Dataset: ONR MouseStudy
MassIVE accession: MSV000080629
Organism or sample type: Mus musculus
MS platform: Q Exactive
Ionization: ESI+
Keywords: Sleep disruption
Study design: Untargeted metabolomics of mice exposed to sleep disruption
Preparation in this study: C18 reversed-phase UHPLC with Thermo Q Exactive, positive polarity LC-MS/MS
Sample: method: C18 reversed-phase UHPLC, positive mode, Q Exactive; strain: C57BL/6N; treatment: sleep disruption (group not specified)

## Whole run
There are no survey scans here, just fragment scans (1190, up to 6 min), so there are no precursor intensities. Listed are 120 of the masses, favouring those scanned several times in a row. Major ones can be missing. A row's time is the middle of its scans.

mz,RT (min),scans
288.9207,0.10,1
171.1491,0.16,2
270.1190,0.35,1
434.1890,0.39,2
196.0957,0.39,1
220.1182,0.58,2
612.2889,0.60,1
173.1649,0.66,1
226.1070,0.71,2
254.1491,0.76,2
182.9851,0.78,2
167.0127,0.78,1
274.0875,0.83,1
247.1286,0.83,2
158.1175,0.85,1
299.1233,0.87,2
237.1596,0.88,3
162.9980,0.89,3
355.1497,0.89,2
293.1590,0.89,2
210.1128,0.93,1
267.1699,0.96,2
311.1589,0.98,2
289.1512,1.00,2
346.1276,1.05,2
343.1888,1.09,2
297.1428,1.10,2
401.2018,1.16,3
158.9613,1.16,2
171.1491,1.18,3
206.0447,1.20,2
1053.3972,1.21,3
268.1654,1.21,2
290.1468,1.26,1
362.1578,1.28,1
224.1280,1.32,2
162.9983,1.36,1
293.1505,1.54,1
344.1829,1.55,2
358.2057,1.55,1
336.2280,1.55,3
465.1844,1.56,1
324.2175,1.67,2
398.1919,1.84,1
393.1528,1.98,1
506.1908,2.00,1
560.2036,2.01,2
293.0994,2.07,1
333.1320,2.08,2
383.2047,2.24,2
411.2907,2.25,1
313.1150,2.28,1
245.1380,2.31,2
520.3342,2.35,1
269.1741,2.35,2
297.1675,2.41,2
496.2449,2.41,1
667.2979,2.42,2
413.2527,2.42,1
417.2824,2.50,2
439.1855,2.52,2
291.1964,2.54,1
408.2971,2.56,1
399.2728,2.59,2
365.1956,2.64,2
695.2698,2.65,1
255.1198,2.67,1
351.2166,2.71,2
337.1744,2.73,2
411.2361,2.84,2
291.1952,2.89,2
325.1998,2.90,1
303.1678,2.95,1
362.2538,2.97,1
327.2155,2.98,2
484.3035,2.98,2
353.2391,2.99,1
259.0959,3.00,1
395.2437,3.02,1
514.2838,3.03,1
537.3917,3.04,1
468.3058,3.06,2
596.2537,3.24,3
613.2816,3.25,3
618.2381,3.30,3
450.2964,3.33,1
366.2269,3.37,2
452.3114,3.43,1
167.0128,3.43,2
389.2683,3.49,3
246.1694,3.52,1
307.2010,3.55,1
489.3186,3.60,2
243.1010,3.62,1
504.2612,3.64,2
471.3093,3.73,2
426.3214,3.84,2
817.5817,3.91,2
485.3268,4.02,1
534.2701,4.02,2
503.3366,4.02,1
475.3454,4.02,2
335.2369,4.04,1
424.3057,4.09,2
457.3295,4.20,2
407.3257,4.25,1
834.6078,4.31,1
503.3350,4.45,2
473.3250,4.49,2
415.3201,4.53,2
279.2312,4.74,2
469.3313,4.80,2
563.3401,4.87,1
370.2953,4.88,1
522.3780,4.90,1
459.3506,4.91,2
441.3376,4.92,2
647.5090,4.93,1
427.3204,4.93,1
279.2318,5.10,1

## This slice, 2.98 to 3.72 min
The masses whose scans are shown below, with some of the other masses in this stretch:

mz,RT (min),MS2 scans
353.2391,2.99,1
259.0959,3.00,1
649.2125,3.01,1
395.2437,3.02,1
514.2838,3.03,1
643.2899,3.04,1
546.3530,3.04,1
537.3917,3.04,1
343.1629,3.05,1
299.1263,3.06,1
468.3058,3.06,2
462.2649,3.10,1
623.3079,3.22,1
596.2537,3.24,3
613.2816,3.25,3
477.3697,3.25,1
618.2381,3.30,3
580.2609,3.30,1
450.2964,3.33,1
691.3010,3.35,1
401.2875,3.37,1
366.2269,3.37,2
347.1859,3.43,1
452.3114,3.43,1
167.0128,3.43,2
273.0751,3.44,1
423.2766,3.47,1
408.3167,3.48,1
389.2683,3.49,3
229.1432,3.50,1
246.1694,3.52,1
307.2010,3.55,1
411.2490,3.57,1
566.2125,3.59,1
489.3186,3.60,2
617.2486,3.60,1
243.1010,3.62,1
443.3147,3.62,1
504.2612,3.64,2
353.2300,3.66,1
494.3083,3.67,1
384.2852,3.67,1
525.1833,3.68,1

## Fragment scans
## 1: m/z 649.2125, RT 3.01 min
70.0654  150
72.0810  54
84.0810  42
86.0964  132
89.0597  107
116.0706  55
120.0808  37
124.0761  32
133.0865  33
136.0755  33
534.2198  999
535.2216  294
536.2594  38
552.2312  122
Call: Low-mass fragments fit 116.0706 C5H10NO2+, 89.0597 C4H9O2+, 86.0964 C5H12N+, 72.0810 C4H10N+, 70.0654 C4H8N+. Often a marker: 70.0654 (proline immonium); isomers are possible.

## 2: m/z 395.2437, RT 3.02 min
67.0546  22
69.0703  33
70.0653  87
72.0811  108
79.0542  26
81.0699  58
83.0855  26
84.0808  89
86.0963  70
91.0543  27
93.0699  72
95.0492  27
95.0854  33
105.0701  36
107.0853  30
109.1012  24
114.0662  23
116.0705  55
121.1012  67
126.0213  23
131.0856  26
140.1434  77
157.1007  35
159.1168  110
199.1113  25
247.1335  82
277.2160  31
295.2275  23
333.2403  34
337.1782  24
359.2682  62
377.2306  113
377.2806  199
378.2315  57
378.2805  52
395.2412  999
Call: Precursor loses HCl to 359.2682. Low-mass fragments fit 159.1168 C12H15+, 157.1007 C12H13+, 140.1434 C9H18N+, 131.0856 C10H11+, 121.1012 C9H13+, 116.0705 C5H10NO2+, 109.1012 C8H13+, 107.0853 C8H11+, 105.0701 C8H9+, 95.0854 C7H11+, 93.0699 C7H9+, 91.0543 C7H7+, 86.0963 C5H12N+, 84.0808 C5H10N+, 83.0855 C6H11+, 81.0699 C6H9+, 79.0542 C6H7+, 72.0811 C4H10N+, 70.0653 C4H8N+, 69.0703 C5H9+, 67.0546 C5H7+. Often a marker: 86.0963 (leucine or isoleucine immonium), 84.0808 (lysine or pipecolate immonium), 70.0653 (proline immonium); isomers are possible.

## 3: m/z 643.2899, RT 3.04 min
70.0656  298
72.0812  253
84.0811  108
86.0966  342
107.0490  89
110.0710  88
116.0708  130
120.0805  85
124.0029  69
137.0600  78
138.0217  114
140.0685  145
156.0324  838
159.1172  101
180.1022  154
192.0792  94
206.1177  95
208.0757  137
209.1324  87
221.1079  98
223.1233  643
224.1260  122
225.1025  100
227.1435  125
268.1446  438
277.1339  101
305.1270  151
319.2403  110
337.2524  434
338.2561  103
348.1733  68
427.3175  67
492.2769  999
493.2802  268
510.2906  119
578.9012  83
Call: Low-mass fragments fit 159.1172 C12H15+, 120.0805 C8H10N+, 116.0708 C5H10NO2+, 110.0710 C5H8N3+, 86.0966 C5H12N+, 84.0811 C5H10N+, 72.0812 C4H10N+, 70.0656 C4H8N+. Often a marker: 86.0966 (leucine or isoleucine immonium), 70.0656 (proline immonium); isomers are possible.

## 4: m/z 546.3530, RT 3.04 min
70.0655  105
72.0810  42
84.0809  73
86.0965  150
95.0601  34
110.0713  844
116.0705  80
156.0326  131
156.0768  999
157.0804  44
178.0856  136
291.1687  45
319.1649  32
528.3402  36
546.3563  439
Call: Tentatively CC(CCC(=O)O)C1CCC2C3C(O)CC4CC(NC(Cc5cnc[nH]5)C(=O)O)CCC4(C)C3CC(O)C12C (C30H47N3O6, [M+H]+).
Candidates for C30H47N3O6 [M+H]+, with the chance of each:
  CC(CCC(=O)O)C1CCC2C3C(O)CC4CC(NC(Cc5cnc[nH]5)C(=O)O)CCC4(C)C3CC(O)C12C 0.55
  not listed 0.45
Fragment ions:
  546.3563: C30H48N3O6+ (precursor)
  291.1687: C16H23N2O3+
  178.0856: C10H12NO2+
  156.0768: C6H10N3O2+
  116.0705: C5H10NO2+
  110.0713: C5H8N3+
  86.0965: C5H12N+
  84.0809: C5H10N+
  72.0810: C4H10N+
  70.0655: C4H8N+

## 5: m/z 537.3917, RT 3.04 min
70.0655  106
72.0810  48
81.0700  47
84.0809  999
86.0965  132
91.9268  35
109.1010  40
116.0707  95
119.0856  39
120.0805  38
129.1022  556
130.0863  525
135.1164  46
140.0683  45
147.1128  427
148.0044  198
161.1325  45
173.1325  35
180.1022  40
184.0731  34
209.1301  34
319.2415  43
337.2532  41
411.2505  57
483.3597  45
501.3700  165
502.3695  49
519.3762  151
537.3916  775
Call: C30H53N2O6+; most likely C30H52N2O6 as [M+H]+. No structure assigned.
Candidates for C30H52N2O6 [M+H]+, with the chance of each:
  Lys-bMCA, CC(CCC(=O)NC(CCCCN)C(=O)O)C1CCC2C3C(O)C(O)C4CC(O)CCC4(C)C3CCC12C (in silico) 0.07
  Lys-CA, CC(CCC(=O)NC(CCCCN)C(=O)O)C1CCC2C3C(O)CC4CC(O)CCC4(C)C3CC(O)C12C 0.05
  not listed 0.88
Fragment ions:
  537.3916: C30H53N2O6+ (precursor)
  519.3762: C30H51N2O5+ loss of H2O
  501.3700: C30H49N2O4+ loss of 2 H2O
  483.3597: C30H47N2O3+ loss of 3 H2O
  411.2505: C21H35N2O6+
  180.1022: C10H14NO2+
  161.1325: C12H17+
  147.1128: C6H15N2O2+
  135.1164: C10H15+
  130.0863: C6H12NO2+
  129.1022: C6H13N2O+
  116.0707: C5H10NO2+
  86.0965: C5H12N+
  84.0809: C5H10N+
  81.0700: C6H9+
  72.0810: C4H10N+
  70.0655: C4H8N+

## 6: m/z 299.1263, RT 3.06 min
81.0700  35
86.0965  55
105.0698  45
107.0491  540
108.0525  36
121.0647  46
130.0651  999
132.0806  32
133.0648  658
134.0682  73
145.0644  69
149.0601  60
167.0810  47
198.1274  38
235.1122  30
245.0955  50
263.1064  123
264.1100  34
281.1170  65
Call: Tentatively Enterolactone, O=C1OCC(Cc2cccc(O)c2)C1Cc1cccc(O)c1 (C18H18O4, [M+H]+). Likely class: Furanoid lignans.
Candidates for C18H18O4 [M+H]+, with the chance of each:
  Enterolactone, O=C1OCC(Cc2cccc(O)c2)C1Cc1cccc(O)c1 0.52
  not listed 0.48
Fragment ions:
  281.1170: C18H17O3+ loss of H2O
  263.1064: C18H15O2+ loss of 2 H2O
  245.0955: C18H13O+ loss of 3 H2O
  149.0601: C9H9O2+
  145.0644: C10H9O+
  133.0648: C9H9O+
  121.0647: C8H9O+
  107.0491: C7H7O+
  105.0698: C8H9+

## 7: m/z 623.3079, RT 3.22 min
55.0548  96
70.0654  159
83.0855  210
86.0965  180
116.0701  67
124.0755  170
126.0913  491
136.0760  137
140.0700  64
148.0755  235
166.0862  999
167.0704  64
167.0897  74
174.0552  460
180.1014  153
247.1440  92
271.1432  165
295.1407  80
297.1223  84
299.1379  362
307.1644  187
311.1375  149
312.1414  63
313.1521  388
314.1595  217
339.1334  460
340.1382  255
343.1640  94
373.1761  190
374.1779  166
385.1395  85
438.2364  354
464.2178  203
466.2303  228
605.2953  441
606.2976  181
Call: C33H43N4O8+; most likely C33H42N4O8 as [M+H]+. No structure assigned.
Fragment ions:
  605.2953: C33H41N4O7+ loss of H2O
  466.2303: C23H34N2O8+•
  464.2178: C26H30N3O5+
  385.1395: C20H21N2O6+
  374.1779: C15H26N4O7+•
  373.1761: C20H25N2O5+
  343.1640: C19H23N2O4+
  340.1382: C16H22NO7+
  339.1334: C19H19N2O4+
  314.1595: C15H24NO6+
  311.1375: C18H19N2O3+
  307.1644: C16H23N2O4+
  299.1379: C17H19N2O3+
  297.1223: C17H17N2O3+
  271.1432: C16H19N2O2+
  247.1440: C14H19N2O2+
  180.1014: C10H14NO2+
  174.0552: C10H8NO2+
  167.0704: C9H11O3+
  166.0862: C9H12NO2+
  148.0755: C9H10NO+
  140.0700: C7H10NO2+
  136.0760: C8H10NO+
  126.0913: C7H12NO+
  124.0755: C7H10NO+
  116.0701: C5H10NO2+
  86.0965: C5H12N+
  83.0855: C6H11+
  70.0654: C4H8N+
  55.0548: C4H7+

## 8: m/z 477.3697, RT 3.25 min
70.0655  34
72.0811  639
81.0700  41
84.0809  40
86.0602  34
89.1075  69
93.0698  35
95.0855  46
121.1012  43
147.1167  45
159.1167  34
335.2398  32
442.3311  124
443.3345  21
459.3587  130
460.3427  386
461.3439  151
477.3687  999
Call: C28H49N2O4+; most likely C28H48N2O4 as [M+H]+. No structure assigned.
Candidates for C28H48N2O4 [M+H]+, with the chance of each:
  CC(CCC(=O)NCCCCN)C1CCC2C3C(=O)C(O)C4CC(O)CCC4(C)C3CCC12C (in silico) 0.15
  CC(CCC(=O)NCCCCN)C1CCC2C3C(O)CC4CC(=O)CCC4(C)C3CC(O)C12C (in silico) 0.05
  not listed 0.80
Fragment ions:
  477.3687: C28H49N2O4+ (precursor)
  460.3427: C28H46NO4+ loss of NH3
  459.3587: C28H47N2O3+ loss of H2O
  442.3311: C28H44NO3+ loss of H2O + NH3
  159.1167: C12H15+
  147.1167: C11H15+
  121.1012: C9H13+
  95.0855: C7H11+
  93.0698: C7H9+
  89.1075: C4H13N2+
  86.0602: C4H8NO+
  84.0809: C5H10N+
  81.0700: C6H9+
  72.0811: C4H10N+
  70.0655: C4H8N+

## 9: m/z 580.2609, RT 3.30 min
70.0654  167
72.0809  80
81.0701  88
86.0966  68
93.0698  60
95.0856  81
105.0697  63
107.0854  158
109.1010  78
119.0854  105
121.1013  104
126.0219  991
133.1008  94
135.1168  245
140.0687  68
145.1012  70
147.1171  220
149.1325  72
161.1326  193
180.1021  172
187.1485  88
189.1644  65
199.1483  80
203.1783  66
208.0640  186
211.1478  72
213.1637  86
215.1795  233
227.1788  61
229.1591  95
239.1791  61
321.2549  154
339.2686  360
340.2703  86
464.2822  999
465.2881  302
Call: Tentatively taurodeoxycholic acid 3-sulfate, CC(CCC(=O)NCCS(=O)(=O)O)C1CCC2C3CCC4CC(OS(=O)(=O)O)CCC4(C)C3CC(O)C12C (C26H45NO9S2, [M+H]+). Likely class: Steroids and steroid derivatives.
Candidates for C26H45NO9S2 [M+H]+, with the chance of each:
  taurodeoxycholic acid 3-sulfate, CC(CCC(=O)NCCS(=O)(=O)O)C1CCC2C3CCC4CC(OS(=O)(=O)O)CCC4(C)C3CC(O)C12C 0.55
  Taurochenodeoxycholic acid 7-sulfate, CC(CCC(=O)NCCS(=O)(=O)O)C1CCC2C3C(OS(=O)(=O)O)CC4CC(O)CCC4(C)C3CCC12C 0.04
  not listed 0.41
Fragment ions:
  339.2686: C24H35O+
  239.1791: C18H23+
  229.1591: C16H21O+
  227.1788: C17H23+
  215.1795: C16H23+
  213.1637: C16H21+
  211.1478: C16H19+
  208.0640: C7H14NO4S+
  203.1783: C15H23+
  199.1483: C15H19+
  189.1644: C14H21+
  187.1485: C14H19+
  180.1021: C10H14NO2+
  161.1326: C12H17+
  149.1325: C11H17+
  147.1171: C11H15+
  145.1012: C11H13+
  135.1168: C10H15+
  133.1008: C10H13+
  126.0219: C2H8NO3S+
  121.1013: C9H13+
  119.0854: C9H11+
  109.1010: C8H13+
  107.0854: C8H11+
  105.0697: C8H9+
  95.0856: C7H11+
  93.0698: C7H9+
  86.0966: C5H12N+
  81.0701: C6H9+
  72.0809: C4H10N+
  70.0654: C4H8N+

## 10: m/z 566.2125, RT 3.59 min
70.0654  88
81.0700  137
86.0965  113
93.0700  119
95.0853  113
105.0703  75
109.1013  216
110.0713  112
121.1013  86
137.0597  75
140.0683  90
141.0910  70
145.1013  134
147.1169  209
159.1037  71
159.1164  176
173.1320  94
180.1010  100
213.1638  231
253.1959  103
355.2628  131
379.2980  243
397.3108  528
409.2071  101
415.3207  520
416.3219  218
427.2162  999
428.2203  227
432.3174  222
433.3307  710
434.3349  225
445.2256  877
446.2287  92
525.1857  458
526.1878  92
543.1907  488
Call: Low-mass fragments fit 173.1320 C13H17+, 159.1164 C12H15+, 147.1169 C11H15+, 145.1013 C11H13+, 121.1013 C9H13+, 109.1013 C8H13+, 105.0703 C8H9+, 95.0853 C7H11+, 93.0700 C7H9+, 86.0965 C5H12N+, 81.0700 C6H9+, 70.0654 C4H8N+.

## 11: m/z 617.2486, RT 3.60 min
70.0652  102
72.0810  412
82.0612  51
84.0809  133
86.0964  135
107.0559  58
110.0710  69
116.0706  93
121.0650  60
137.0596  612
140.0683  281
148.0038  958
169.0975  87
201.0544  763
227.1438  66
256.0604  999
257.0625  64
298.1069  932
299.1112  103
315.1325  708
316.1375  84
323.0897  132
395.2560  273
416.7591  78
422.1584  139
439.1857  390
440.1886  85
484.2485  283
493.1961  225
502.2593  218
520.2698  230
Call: Low-mass fragments fit 116.0706 C5H10NO2+, 86.0964 C5H12N+, 84.0809 C5H10N+, 72.0810 C4H10N+, 70.0652 C4H8N+.

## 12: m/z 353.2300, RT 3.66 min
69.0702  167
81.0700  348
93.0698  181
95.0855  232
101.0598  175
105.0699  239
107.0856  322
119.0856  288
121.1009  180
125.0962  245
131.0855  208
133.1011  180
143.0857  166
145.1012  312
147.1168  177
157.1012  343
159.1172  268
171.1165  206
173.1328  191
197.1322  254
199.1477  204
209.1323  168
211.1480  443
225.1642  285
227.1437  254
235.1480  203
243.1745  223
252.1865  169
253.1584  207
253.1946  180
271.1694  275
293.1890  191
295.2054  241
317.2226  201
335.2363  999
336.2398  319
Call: Best ion formula, uncertain: C20H33O5+. A better scan would help confirm this.
Candidates for C20H32O5 [M+H]+, with the chance of each:
  Prostaglandin E2, CCCCCC(O)C=CC1C(O)CC(=O)C1CC=CCCCC(=O)O 0.12
  Thromboxane A2, CCCCCC(O)C=CC1OC2CC(O2)C1CC=CCCCC(=O)O 0.04
  not listed 0.84
Fragment ions:
  271.1694: C18H23O2+
  253.1946: C19H25+
  253.1584: C18H21O+
  252.1865: C19H24+•
  243.1745: C17H23O+
  235.1480: C18H19+
  225.1642: C17H21+
  173.1328: C13H17+
  171.1165: C13H15+
  159.1172: C12H15+
  157.1012: C12H13+
  147.1168: C11H15+
  145.1012: C11H13+
  143.0857: C11H11+
  133.1011: C10H13+
  131.0855: C10H11+
  125.0962: C8H13O+
  121.1009: C9H13+
  119.0856: C9H11+
  107.0856: C8H11+
  105.0699: C8H9+
  101.0598: C5H9O2+
  95.0855: C7H11+
  93.0698: C7H9+
  81.0700: C6H9+
  69.0702: C5H9+

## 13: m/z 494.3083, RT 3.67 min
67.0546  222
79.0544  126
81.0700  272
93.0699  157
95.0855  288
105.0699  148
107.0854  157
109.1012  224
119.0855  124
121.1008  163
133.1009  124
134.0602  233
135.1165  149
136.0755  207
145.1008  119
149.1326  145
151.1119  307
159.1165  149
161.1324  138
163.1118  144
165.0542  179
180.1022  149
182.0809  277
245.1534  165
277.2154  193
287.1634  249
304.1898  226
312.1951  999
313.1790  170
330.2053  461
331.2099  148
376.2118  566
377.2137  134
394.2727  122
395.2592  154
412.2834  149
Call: C27H44NO7+; most likely C27H43NO7 as [M+H]+. No structure assigned.
Fragment ions:
  412.2834: C26H38NO3+
  395.2592: C26H35O3+
  394.2727: C26H36NO2+
  376.2118: C21H30NO5+
  330.2053: C20H28NO3+
  312.1951: C17H28O5+•
  304.1898: C18H26NO3+
  287.1634: C18H23O3+
  277.2154: C18H29O2+
  245.1534: C16H21O2+
  182.0809: C9H12NO3+
  180.1022: C10H14NO2+
  165.0542: C9H9O3+
  163.1118: C11H15O+
  161.1324: C12H17+
  159.1165: C12H15+
  151.1119: C10H15O+
  149.1326: C11H17+
  145.1008: C11H13+
  136.0755: C8H10NO+
  135.1165: C10H15+
  134.0602: C8H8NO+
  133.1009: C10H13+
  121.1008: C9H13+
  119.0855: C9H11+
  109.1012: C8H13+
  107.0854: C8H11+
  105.0699: C8H9+
  95.0855: C7H11+
  93.0699: C7H9+
  81.0700: C6H9+
  79.0544: C6H7+
  67.0546: C5H7+

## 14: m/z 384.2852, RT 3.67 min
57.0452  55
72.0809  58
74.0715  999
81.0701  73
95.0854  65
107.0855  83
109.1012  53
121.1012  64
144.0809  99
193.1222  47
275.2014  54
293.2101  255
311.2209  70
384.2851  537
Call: Best ion formula, uncertain: C20H38N3O4+.
Fragment ions:
  384.2851: C20H38N3O4+ (precursor)
  311.2209: C18H31O4+ loss of C2H7N3
  293.2101: C18H29O3+ loss of C2H9N3O
  275.2014: C18H27O2+
  193.1222: C12H17O2+
  144.0809: C10H10N+
  121.1012: C9H13+
  109.1012: C8H13+
  107.0855: C8H11+
  95.0854: C7H11+
  81.0701: C6H9+
  72.0809: C4H10N+
  57.0452: C2H5N2+

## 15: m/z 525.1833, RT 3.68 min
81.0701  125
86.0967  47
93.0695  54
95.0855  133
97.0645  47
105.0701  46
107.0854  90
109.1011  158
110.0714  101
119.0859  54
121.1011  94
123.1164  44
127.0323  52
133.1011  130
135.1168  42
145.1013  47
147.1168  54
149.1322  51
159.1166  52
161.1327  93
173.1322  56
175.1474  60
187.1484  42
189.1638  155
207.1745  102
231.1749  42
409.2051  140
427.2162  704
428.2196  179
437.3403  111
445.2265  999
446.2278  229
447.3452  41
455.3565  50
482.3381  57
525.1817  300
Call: Precursor loses SO3 to 445.2265. Low-mass fragments fit 173.1322 C13H17+, 161.1327 C12H17+, 159.1166 C12H15+, 149.1322 C11H17+, 147.1168 C11H15+, 133.1011 C10H13+, 121.1011 C9H13+, 119.0859 C9H11+, 109.1011 C8H13+, 107.0854 C8H11+, 95.0855 C7H11+, 93.0695 C7H9+, 81.0701 C6H9+.

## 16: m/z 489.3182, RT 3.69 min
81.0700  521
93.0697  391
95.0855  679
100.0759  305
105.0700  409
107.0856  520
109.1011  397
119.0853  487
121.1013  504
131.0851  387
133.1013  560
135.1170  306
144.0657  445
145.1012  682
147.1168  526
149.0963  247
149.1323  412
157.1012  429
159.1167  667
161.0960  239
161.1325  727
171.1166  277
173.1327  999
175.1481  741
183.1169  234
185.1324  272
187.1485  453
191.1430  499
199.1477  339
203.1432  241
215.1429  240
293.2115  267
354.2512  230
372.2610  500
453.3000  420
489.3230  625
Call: C29H45O6+; most likely C29H44O6 as [M+H]+. No structure assigned.
Candidates for C29H44O6 [M+H]+, with the chance of each:
  CC1(C)CCC2(C(=O)O)CCC3=C(CCC4C3(C)CCC3C4(C)CC(O)C(O)C3(C)C(=O)O)C2C1 0.28
  not listed 0.72
Fragment ions:
  489.3230: C29H45O6+ (precursor)
  453.3000: C29H41O4+ loss of 2 H2O
  293.2115: C18H29O3+
  215.1429: C15H19O+
  203.1432: C14H19O+
  199.1477: C15H19+
  191.1430: C13H19O+
  187.1485: C14H19+
  185.1324: C14H17+
  183.1169: C14H15+
  175.1481: C13H19+
  173.1327: C13H17+
  171.1166: C13H15+
  161.1325: C12H17+
  161.0960: C11H13O+
  159.1167: C12H15+
  157.1012: C12H13+
  149.1323: C11H17+
  149.0963: C10H13O+
  147.1168: C11H15+
  145.1012: C11H13+
  135.1170: C10H15+
  133.1013: C10H13+
  131.0851: C10H11+
  121.1013: C9H13+
  119.0853: C9H11+
  109.1011: C8H13+
  107.0856: C8H11+
  105.0700: C8H9+
  95.0855: C7H11+
  93.0697: C7H9+
  81.0700: C6H9+

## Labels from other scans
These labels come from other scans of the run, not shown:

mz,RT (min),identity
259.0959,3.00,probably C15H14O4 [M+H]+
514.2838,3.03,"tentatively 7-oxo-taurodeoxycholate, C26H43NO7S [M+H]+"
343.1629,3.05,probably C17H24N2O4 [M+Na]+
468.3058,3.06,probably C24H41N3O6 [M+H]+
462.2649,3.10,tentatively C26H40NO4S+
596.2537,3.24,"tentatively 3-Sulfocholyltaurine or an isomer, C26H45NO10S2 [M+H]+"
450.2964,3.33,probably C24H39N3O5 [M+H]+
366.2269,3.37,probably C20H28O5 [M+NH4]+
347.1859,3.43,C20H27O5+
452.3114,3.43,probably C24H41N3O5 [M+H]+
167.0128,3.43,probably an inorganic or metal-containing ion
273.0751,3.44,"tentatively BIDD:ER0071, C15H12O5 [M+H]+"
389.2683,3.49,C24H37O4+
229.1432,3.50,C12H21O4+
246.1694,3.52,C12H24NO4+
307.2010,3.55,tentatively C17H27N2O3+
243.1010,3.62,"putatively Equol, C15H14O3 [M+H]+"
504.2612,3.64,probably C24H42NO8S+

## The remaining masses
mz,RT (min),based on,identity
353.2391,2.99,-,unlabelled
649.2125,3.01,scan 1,unlabelled
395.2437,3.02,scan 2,unlabelled
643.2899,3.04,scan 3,unlabelled
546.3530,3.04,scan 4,"tentatively CC(CCC(=O)O)C1CCC2C3C(O)CC4CC(NC(Cc5cnc[nH]5)C(=O)O)CCC4(C)C3CC(O)C12C, C30H47N3O6 [M+H]+"
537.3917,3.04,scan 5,probably C30H52N2O6 [M+H]+
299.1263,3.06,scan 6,"tentatively Enterolactone, C18H18O4 [M+H]+"
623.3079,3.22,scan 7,probably C33H42N4O8 [M+H]+
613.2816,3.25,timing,probably [M+NH4]+ of the molecule that gives 596.2537 (tentatively 3-Sulfocholyltaurine or an isomer)
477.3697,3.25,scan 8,probably C28H48N2O4 [M+H]+
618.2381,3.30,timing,probably [M+Na]+ of the molecule that gives 596.2537 (tentatively 3-Sulfocholyltaurine or an isomer)
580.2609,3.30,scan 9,"tentatively taurodeoxycholic acid 3-sulfate, C26H45NO9S2 [M+H]+"
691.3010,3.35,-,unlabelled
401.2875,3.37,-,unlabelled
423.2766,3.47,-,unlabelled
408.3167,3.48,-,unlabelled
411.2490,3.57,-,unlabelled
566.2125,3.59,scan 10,unlabelled
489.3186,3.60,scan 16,probably C29H44O6 [M+H]+
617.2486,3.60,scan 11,unlabelled
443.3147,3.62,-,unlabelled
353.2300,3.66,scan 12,tentatively C20H33O5+
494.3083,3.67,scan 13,probably C27H43NO7 [M+H]+
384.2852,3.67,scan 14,tentatively C20H38N3O4+
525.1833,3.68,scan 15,unlabelled

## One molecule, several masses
- At 3.24 min, 3 masses probably come from one molecule, tentatively 3-Sulfocholyltaurine or an isomer (C26H45NO10S2): 596.2537 [M+H]+, 618.2381 [M+Na]+ and 613.2816 [M+NH4]+.